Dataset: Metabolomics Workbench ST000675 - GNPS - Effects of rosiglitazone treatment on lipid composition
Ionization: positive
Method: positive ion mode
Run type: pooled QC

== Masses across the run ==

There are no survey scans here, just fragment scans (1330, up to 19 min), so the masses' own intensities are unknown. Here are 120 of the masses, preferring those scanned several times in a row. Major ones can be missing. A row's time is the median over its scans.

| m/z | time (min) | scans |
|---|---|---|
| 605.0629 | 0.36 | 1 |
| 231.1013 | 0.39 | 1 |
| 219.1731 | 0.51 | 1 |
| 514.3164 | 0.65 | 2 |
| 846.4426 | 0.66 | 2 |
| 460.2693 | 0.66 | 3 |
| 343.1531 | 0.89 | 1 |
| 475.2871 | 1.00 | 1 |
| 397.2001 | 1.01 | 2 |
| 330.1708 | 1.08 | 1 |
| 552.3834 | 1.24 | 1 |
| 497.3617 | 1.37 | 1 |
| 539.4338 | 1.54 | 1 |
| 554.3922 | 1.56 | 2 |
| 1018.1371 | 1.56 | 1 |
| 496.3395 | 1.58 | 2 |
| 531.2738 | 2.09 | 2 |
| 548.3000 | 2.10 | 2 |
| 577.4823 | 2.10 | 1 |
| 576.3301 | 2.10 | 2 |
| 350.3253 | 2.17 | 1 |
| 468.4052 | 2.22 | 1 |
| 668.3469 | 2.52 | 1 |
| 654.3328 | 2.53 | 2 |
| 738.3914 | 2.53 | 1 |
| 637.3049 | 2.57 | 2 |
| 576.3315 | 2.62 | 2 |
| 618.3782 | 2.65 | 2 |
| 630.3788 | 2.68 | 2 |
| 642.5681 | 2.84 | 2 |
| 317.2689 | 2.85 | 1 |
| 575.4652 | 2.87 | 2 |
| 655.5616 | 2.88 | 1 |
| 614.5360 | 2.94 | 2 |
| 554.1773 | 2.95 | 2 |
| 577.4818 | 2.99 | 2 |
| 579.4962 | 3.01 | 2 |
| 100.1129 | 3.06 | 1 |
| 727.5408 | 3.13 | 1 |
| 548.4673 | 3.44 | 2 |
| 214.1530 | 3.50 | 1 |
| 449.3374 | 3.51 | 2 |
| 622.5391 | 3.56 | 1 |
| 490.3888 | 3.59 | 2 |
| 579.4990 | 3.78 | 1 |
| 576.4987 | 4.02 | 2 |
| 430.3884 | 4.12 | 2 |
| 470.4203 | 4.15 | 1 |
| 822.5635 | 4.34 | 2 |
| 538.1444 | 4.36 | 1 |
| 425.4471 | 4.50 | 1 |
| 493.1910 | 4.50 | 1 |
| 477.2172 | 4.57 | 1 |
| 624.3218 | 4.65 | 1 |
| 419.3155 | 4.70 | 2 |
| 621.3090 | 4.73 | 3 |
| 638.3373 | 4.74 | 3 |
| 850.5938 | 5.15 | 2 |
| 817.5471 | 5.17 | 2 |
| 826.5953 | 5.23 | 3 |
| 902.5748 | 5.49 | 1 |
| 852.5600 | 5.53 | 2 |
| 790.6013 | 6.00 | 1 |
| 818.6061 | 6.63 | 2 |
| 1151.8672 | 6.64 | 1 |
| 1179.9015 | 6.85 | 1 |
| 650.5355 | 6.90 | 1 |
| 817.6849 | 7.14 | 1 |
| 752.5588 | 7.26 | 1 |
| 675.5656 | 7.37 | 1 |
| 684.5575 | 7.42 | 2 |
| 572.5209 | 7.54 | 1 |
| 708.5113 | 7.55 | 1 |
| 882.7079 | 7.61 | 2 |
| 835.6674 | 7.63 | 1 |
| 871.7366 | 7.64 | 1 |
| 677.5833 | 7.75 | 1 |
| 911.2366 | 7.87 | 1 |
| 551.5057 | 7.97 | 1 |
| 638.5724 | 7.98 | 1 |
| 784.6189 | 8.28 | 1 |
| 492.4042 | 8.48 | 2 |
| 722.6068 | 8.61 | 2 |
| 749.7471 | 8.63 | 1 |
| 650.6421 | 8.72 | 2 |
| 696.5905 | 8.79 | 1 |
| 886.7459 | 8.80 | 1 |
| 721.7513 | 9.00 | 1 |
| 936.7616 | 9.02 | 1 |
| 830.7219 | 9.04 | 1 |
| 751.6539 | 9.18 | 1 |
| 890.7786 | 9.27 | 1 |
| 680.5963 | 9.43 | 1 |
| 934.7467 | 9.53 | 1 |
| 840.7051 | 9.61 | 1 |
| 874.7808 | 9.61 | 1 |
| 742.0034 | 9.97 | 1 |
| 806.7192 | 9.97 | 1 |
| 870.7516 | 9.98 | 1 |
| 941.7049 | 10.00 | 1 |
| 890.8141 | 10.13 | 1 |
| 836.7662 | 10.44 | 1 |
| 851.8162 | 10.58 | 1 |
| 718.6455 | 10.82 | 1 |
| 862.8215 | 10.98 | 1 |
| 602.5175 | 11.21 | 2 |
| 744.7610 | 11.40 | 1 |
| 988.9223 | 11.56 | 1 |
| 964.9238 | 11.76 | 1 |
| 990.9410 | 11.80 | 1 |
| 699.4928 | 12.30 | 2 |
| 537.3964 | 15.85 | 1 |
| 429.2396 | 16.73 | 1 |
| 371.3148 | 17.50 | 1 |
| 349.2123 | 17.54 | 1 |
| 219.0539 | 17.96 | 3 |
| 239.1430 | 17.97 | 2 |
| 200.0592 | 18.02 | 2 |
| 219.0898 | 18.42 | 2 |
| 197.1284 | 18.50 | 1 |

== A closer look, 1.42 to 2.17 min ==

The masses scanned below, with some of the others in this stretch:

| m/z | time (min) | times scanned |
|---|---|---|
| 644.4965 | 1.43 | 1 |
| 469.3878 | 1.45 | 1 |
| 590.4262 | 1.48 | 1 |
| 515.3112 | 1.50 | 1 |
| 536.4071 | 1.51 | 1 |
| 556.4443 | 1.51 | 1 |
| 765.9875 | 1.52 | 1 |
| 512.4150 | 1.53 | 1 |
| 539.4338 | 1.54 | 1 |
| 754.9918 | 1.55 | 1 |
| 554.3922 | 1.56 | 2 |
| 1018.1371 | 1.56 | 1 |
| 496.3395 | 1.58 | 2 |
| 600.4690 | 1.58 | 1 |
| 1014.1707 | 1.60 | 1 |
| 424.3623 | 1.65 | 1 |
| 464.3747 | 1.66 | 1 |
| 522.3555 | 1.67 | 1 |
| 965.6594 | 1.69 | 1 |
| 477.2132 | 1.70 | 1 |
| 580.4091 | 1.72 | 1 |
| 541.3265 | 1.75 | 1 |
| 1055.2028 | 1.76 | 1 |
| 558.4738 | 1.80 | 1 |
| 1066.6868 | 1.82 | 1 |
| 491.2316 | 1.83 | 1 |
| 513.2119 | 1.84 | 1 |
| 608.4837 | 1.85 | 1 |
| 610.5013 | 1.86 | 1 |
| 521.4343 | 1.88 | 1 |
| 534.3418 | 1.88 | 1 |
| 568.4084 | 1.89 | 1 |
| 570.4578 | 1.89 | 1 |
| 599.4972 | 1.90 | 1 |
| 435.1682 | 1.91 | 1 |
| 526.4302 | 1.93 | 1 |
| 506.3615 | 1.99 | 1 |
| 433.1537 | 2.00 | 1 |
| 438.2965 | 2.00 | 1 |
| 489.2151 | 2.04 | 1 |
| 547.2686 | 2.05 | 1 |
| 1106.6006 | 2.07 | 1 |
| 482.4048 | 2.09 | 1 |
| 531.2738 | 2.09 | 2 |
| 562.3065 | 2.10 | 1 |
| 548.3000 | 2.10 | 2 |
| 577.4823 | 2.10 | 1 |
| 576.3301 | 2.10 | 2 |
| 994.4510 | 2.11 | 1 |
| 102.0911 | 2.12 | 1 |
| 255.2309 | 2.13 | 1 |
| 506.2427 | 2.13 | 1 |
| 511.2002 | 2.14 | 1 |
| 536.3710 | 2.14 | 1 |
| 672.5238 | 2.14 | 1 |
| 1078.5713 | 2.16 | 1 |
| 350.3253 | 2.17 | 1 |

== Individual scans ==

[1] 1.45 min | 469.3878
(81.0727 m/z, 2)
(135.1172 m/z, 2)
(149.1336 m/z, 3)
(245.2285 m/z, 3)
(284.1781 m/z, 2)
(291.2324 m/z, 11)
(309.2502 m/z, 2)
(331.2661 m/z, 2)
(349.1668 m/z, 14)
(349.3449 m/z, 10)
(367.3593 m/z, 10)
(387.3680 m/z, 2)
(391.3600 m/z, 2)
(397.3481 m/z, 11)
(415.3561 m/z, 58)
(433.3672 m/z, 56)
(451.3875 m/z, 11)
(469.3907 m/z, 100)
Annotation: C28H53O5+; most likely C28H52O5 as [M+H]+. No structure assigned. Estimated probability 0.85.
Peak formulas, by exact mass:
  135.1172 C10H15+
  149.1336 C11H17+
  349.3449 C24H45O+
  367.3593 C24H47O2+
  397.3481 C28H45O+
  415.3561 C28H47O2+ (3 H2O lost)
  433.3672 C28H49O3+ (2 H2O lost)
  469.3907 C28H53O5+ precursor

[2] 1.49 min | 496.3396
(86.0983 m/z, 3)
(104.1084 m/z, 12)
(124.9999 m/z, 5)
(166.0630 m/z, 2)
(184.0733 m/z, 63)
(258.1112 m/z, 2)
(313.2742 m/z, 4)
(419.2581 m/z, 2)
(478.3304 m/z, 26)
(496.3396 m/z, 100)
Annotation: Lipid: LPC 16:0 (C24H50NO7P, [M+H]+). The spectrum gives chain length, not branching or attachment site.
Peak formulas, by exact mass:
  124.9999 C2H6O4P+
  184.0733 C5H15NO4P+
  313.2742 C19H37O3+
  478.3304 C24H49NO6P+ (H2O lost)
  496.3396 C24H51NO7P+ precursor

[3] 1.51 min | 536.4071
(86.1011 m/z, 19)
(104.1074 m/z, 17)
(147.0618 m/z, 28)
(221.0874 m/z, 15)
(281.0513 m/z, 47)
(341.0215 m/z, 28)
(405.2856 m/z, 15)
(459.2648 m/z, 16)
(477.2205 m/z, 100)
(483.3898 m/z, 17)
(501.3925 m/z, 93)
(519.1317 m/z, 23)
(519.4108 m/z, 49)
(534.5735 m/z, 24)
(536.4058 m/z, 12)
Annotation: Tentative composition C28H59NO6P+.

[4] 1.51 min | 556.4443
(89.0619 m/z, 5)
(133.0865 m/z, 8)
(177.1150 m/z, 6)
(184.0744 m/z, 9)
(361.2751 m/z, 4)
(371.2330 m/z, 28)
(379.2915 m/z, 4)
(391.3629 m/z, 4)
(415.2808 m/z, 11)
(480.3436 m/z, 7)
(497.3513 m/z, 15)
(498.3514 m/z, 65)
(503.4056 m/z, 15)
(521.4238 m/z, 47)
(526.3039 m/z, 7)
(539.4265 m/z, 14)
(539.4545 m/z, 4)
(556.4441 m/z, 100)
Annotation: Tentative composition C28H62NO9+. A better scan would help confirm this.

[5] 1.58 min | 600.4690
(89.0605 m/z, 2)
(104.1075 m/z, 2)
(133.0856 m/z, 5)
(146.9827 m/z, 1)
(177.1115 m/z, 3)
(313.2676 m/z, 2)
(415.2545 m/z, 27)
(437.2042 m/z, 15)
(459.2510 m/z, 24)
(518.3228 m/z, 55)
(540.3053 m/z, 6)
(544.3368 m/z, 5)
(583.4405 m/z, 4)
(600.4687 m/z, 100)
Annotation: Composition C30H66NO10+; not identified further.

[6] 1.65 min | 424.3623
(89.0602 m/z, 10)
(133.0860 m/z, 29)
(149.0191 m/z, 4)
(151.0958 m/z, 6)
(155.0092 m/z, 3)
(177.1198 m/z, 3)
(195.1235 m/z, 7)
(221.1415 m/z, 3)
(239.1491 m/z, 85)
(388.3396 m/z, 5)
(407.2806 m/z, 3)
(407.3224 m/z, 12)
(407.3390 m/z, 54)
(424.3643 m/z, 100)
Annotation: Likely Laureth-5, CCCCCCCCCCCCOCCOCCOCCOCCOCCO or a close isomer (C22H46O6, [M+NH4]+). Estimated probability 0.77.
Peak formulas, by exact mass:
  151.0958 C6H15O4+
  195.1235 C8H19O5+
  239.1491 C10H23O6+
  407.3390 C22H47O6+ (NH3 lost)
  424.3643 C22H50NO6+ precursor

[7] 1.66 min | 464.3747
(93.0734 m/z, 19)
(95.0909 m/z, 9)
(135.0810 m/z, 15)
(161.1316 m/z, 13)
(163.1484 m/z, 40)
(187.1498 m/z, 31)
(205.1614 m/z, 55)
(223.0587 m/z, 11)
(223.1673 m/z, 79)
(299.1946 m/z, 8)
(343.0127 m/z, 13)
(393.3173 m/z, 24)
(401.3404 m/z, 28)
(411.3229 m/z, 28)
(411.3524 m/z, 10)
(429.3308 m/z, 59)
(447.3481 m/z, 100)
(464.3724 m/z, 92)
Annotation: Neutral losses: NH3 to 447.3481. By mass alone: 163.1484 C12H19+, 135.0810 C9H11O+. No formula scored well. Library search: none.

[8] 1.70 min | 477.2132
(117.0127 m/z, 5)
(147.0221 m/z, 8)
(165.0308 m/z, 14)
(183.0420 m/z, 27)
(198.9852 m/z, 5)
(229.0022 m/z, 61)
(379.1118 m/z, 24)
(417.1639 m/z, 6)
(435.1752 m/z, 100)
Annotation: Tentative composition C22H39O7P2+.

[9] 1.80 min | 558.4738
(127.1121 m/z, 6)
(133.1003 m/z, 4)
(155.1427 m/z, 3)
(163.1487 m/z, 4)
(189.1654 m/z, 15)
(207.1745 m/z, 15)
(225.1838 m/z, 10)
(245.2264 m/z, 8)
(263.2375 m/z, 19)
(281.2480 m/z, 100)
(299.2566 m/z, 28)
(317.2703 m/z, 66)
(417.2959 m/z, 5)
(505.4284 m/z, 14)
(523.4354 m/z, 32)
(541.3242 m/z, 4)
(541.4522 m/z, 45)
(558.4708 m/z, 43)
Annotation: Tentative composition C32H64NO6+. Estimated probability 0.89.
Peak formulas, by exact mass:
  127.1121 C8H15O+
  133.1003 C10H13+
  163.1487 C12H19+
  207.1745 C14H23O+
  225.1838 C14H25O2+
  245.2264 C18H29+
  263.2375 C18H31O+
  281.2480 C18H33O2+
  299.2566 C18H35O3+
  317.2703 C18H37O4+
  505.4284 C32H57O4+ (2 H2O + NH3 lost)
  523.4354 C32H59O5+ (H2O + NH3 lost)
  558.4708 C32H64NO6+ precursor

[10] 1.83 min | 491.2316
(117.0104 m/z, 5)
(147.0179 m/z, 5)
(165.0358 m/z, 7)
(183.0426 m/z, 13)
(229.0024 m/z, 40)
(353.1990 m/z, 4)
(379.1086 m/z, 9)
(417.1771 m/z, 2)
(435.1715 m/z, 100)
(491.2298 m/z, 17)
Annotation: Tentative composition C23H41O7P2+. Estimated probability 0.59. Likely class: Benzene and substituted derivatives.
Peak formulas, by exact mass:
  229.0024 C5H11O6P2+
  353.1990 C16H35O4P2+
  379.1086 C15H25O7P2+
  435.1715 C19H33O7P2+ (C4H8 lost)
  491.2298 C23H41O7P2+ precursor

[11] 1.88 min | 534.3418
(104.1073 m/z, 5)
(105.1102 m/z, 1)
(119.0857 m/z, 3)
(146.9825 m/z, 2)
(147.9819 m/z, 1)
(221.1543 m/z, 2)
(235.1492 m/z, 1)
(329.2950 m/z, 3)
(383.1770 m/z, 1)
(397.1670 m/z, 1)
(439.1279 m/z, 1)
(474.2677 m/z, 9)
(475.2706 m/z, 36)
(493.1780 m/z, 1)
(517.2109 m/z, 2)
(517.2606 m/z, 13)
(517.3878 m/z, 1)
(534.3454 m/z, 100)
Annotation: Neutral losses: C3H9N to 475.2706. By mass alone: 119.0857 C9H11+, 104.1073 C5H14NO+. No formula scored well. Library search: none.

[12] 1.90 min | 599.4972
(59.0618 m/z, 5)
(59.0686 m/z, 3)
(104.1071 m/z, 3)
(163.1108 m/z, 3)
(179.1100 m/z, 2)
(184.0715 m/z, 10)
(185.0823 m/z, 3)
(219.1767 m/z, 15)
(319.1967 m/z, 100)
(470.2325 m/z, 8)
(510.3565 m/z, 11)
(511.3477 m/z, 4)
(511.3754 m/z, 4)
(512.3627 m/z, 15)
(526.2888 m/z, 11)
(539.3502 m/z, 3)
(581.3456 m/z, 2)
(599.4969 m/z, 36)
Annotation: Tentative composition C34H67N2O6+. Another ion of the same compound would help confirm this.

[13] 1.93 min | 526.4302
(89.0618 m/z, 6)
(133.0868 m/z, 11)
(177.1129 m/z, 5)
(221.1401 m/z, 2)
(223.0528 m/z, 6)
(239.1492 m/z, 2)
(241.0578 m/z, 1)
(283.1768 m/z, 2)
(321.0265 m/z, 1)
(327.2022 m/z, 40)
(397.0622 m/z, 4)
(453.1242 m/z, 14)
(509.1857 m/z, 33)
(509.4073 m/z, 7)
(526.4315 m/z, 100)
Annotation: C27H60NO8+; most likely C27H56O8 as [M+NH4]+. No structure assigned. Estimated probability 0.90.
Peak formulas, by exact mass:
  239.1492 C10H23O6+
  327.2022 C14H31O8+
  509.4073 C27H57O8+ (NH3 lost)
  526.4315 C27H60NO8+ precursor

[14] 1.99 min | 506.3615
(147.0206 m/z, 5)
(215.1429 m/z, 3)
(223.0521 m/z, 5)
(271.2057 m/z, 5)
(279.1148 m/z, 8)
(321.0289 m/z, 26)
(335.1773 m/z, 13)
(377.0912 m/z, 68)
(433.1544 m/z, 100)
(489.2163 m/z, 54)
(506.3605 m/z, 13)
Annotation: Tentative composition C26H53NO6P+. Some main peaks are unassigned, so the spectrum may be mixed.

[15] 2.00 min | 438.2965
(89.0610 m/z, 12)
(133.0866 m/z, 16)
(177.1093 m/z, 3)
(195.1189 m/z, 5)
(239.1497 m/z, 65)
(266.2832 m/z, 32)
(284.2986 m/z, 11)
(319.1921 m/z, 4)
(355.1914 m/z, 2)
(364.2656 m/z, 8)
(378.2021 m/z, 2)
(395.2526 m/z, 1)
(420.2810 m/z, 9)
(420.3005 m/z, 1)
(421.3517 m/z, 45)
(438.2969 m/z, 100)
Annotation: Composition C21H45NO6P+; not identified further. A better scan would help confirm this.

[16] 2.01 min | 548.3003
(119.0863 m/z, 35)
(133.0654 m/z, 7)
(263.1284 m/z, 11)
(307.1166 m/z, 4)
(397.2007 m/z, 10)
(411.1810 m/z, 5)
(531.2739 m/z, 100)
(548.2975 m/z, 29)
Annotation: C33H42NO6+; most likely C33H38O6 as [M+NH4]+. No structure assigned. Estimated probability 0.90.
Peak formulas, by exact mass:
  119.0863 C9H11+
  133.0654 C9H9O+
  263.1284 C15H19O4+
  397.2007 C24H29O5+
  411.1810 C24H27O6+
  531.2739 C33H39O6+ (NH3 lost)
  548.2975 C33H42NO6+ precursor

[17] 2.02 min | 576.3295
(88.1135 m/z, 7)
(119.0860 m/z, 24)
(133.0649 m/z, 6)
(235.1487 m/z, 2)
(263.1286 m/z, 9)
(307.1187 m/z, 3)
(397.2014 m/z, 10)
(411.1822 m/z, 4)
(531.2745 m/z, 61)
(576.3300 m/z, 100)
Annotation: Neutral losses: C2H7N to 531.2745. By mass alone: 119.0860 C9H11+. Ranked ion formulas (unconfirmed): C35H46NO6+ 0.10. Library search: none.

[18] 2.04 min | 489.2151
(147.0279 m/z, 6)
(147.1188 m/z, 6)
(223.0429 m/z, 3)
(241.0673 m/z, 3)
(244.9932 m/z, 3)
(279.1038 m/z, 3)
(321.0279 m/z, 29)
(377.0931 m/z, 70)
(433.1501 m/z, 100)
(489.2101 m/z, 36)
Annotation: Tentative composition C23H39O7P2+. Another ion of the same compound would help confirm this.

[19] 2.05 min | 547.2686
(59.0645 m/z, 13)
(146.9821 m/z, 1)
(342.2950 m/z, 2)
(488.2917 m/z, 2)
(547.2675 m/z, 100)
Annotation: Tentative composition C25H45N2O7P2+. Another ion of the same compound would help confirm this.

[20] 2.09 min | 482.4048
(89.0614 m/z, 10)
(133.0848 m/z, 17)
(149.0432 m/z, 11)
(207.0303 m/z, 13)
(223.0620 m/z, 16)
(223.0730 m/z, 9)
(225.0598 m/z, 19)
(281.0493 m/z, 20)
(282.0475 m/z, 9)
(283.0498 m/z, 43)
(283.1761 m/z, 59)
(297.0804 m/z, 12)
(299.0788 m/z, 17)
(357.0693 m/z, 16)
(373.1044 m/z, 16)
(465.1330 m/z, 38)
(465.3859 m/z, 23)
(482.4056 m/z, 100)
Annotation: Composition C25H56NO7+; not identified further. A better scan would help confirm this.

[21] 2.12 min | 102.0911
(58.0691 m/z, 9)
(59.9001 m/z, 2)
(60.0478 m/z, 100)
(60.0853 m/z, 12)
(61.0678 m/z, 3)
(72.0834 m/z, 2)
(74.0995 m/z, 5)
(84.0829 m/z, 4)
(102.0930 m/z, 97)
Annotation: Tentative composition C5H12NO+.

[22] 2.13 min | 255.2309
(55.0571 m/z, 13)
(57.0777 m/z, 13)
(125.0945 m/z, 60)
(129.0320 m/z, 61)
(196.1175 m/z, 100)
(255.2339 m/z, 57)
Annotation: Tentative composition C16H31O2+. A better scan would help confirm this.

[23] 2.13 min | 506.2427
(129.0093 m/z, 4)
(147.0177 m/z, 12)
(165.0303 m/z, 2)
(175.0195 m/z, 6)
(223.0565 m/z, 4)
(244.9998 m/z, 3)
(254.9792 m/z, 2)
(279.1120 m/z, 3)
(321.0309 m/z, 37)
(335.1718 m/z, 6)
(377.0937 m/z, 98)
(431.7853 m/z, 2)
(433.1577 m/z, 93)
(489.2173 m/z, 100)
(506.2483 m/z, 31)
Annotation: C23H42NO7P2+; most likely C23H38O7P2 as [M+NH4]+. No structure assigned. Estimated probability 0.81.
Peak formulas, by exact mass:
  321.0309 C11H15O7P2+
  377.0937 C15H23O7P2+
  489.2173 C23H39O7P2+ (NH3 lost)
  506.2483 C23H42NO7P2+ precursor
Structure candidates for C23H38O7P2 [M+NH4]+, most likely first:
  CC(C)(C)c1cc(C(C)(C)C)c(OP2OCC3(CO2)COP(=O)(O)OC3)c(C(C)(C)C)c1 (in silico): 18%
  not listed: 82%

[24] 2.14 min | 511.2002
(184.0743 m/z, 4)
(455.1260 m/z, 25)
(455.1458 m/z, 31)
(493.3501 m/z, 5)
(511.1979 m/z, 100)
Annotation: Comes out with scan 23, and the two masses fit one molecule, C23H38O7P2, as [M+NH4]+ there and [M+Na]+ here. That would make the ion C23H38NaO7P2+.

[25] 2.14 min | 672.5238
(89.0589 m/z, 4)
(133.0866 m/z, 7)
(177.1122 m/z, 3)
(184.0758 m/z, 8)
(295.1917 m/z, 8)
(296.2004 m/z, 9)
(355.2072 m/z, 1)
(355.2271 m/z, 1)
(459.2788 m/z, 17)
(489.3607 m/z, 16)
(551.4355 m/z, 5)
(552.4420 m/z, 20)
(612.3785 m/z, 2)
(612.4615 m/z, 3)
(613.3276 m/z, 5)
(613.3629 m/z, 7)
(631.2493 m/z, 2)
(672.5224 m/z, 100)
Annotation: By mass alone: 133.0866 C6H13O3+, 89.0589 C4H9O2+. Often a marker: 133.0866 (polyethylene glycol unit), 89.0589 (polyethylene glycol unit); isomers are possible. No formula scored well. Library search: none.

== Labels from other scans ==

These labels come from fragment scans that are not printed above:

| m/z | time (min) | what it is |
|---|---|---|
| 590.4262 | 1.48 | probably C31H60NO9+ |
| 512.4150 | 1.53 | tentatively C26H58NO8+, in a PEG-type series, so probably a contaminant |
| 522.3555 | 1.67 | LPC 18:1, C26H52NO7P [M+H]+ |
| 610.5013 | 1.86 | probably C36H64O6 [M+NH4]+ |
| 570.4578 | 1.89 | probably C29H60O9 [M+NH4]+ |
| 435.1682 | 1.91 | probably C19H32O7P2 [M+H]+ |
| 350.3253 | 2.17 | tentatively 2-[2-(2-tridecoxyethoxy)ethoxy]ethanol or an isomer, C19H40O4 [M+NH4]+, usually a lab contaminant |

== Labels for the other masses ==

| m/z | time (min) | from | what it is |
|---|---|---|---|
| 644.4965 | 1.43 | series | probably an ethoxylated polymer, one of a series 44.026 Da apart in neutral mass |
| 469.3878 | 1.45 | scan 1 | probably C28H52O5 [M+H]+ |
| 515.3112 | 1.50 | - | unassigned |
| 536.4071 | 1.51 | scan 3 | tentatively C28H59NO6P+ |
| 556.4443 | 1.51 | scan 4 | tentatively C28H62NO9+, in a PEG-type series, so probably a contaminant |
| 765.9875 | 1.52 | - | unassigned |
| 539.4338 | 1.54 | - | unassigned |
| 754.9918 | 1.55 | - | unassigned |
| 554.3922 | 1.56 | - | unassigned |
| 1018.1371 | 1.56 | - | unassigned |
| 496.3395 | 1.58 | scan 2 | LPC 16:0, C24H50NO7P [M+H]+ |
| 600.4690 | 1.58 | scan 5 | probably C30H66NO10+, in a PEG-type series, so probably a contaminant |
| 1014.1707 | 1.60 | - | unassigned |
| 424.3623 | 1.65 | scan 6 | likely Laureth-5 or an isomer, C22H46O6 [M+NH4]+, usually a lab contaminant |
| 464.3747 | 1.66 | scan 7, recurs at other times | unassigned (perhaps background, or a peak's tail) |
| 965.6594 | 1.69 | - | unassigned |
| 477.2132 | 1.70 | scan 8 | tentatively C22H39O7P2+ |
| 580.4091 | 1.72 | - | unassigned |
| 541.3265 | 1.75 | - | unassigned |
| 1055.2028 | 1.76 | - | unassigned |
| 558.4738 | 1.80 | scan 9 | tentatively C32H64NO6+ |
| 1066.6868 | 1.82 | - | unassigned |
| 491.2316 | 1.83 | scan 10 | tentatively C23H41O7P2+ |
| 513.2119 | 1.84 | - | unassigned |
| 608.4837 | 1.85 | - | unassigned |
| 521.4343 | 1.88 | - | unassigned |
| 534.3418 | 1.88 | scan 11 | unassigned |
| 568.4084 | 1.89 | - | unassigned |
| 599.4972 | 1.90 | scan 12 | tentatively C34H67N2O6+ |
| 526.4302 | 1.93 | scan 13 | probably C27H56O8 [M+NH4]+ |
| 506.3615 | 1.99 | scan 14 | tentatively C26H53NO6P+ (the spectrum may be mixed) |
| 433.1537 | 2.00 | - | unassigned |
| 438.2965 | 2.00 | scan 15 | probably C21H45NO6P+ |
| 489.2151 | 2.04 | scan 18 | tentatively C23H39O7P2+ |
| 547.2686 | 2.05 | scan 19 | tentatively C25H45N2O7P2+ |
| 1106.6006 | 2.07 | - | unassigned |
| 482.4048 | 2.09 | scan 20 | probably C25H56NO7+ |
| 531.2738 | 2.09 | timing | probably [M+H]+ of the molecule that gives 548.3000 (C33H38O6) |
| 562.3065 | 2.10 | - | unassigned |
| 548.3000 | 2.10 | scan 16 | probably C33H38O6 [M+NH4]+ |
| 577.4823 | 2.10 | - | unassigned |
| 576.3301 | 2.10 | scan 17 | unassigned |
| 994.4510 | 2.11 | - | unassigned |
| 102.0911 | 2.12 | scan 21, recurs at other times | tentatively C5H12NO+ (perhaps background, or a peak's tail) |
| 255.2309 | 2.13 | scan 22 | tentatively C16H31O2+ |
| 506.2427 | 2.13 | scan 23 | probably C23H38O7P2 [M+NH4]+ |
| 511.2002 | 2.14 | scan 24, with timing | probably [M+Na]+ of the molecule that gives 506.2427 (C23H38O7P2) |
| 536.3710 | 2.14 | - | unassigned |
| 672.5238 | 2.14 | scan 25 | unassigned |
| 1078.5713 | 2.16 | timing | probably [2M+NH4]+ of the molecule that gives 548.3000 (C33H38O6) |

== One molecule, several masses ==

- At 2.10 min, 3 masses probably come from one molecule, C33H38O6: 548.3000 [M+NH4]+, 531.2738 [M+H]+ and 1078.5713 [2M+NH4]+.
- At 2.13 min, 2 masses probably come from one molecule, C23H38O7P2: 506.2427 [M+NH4]+ and 511.2002 [M+Na]+.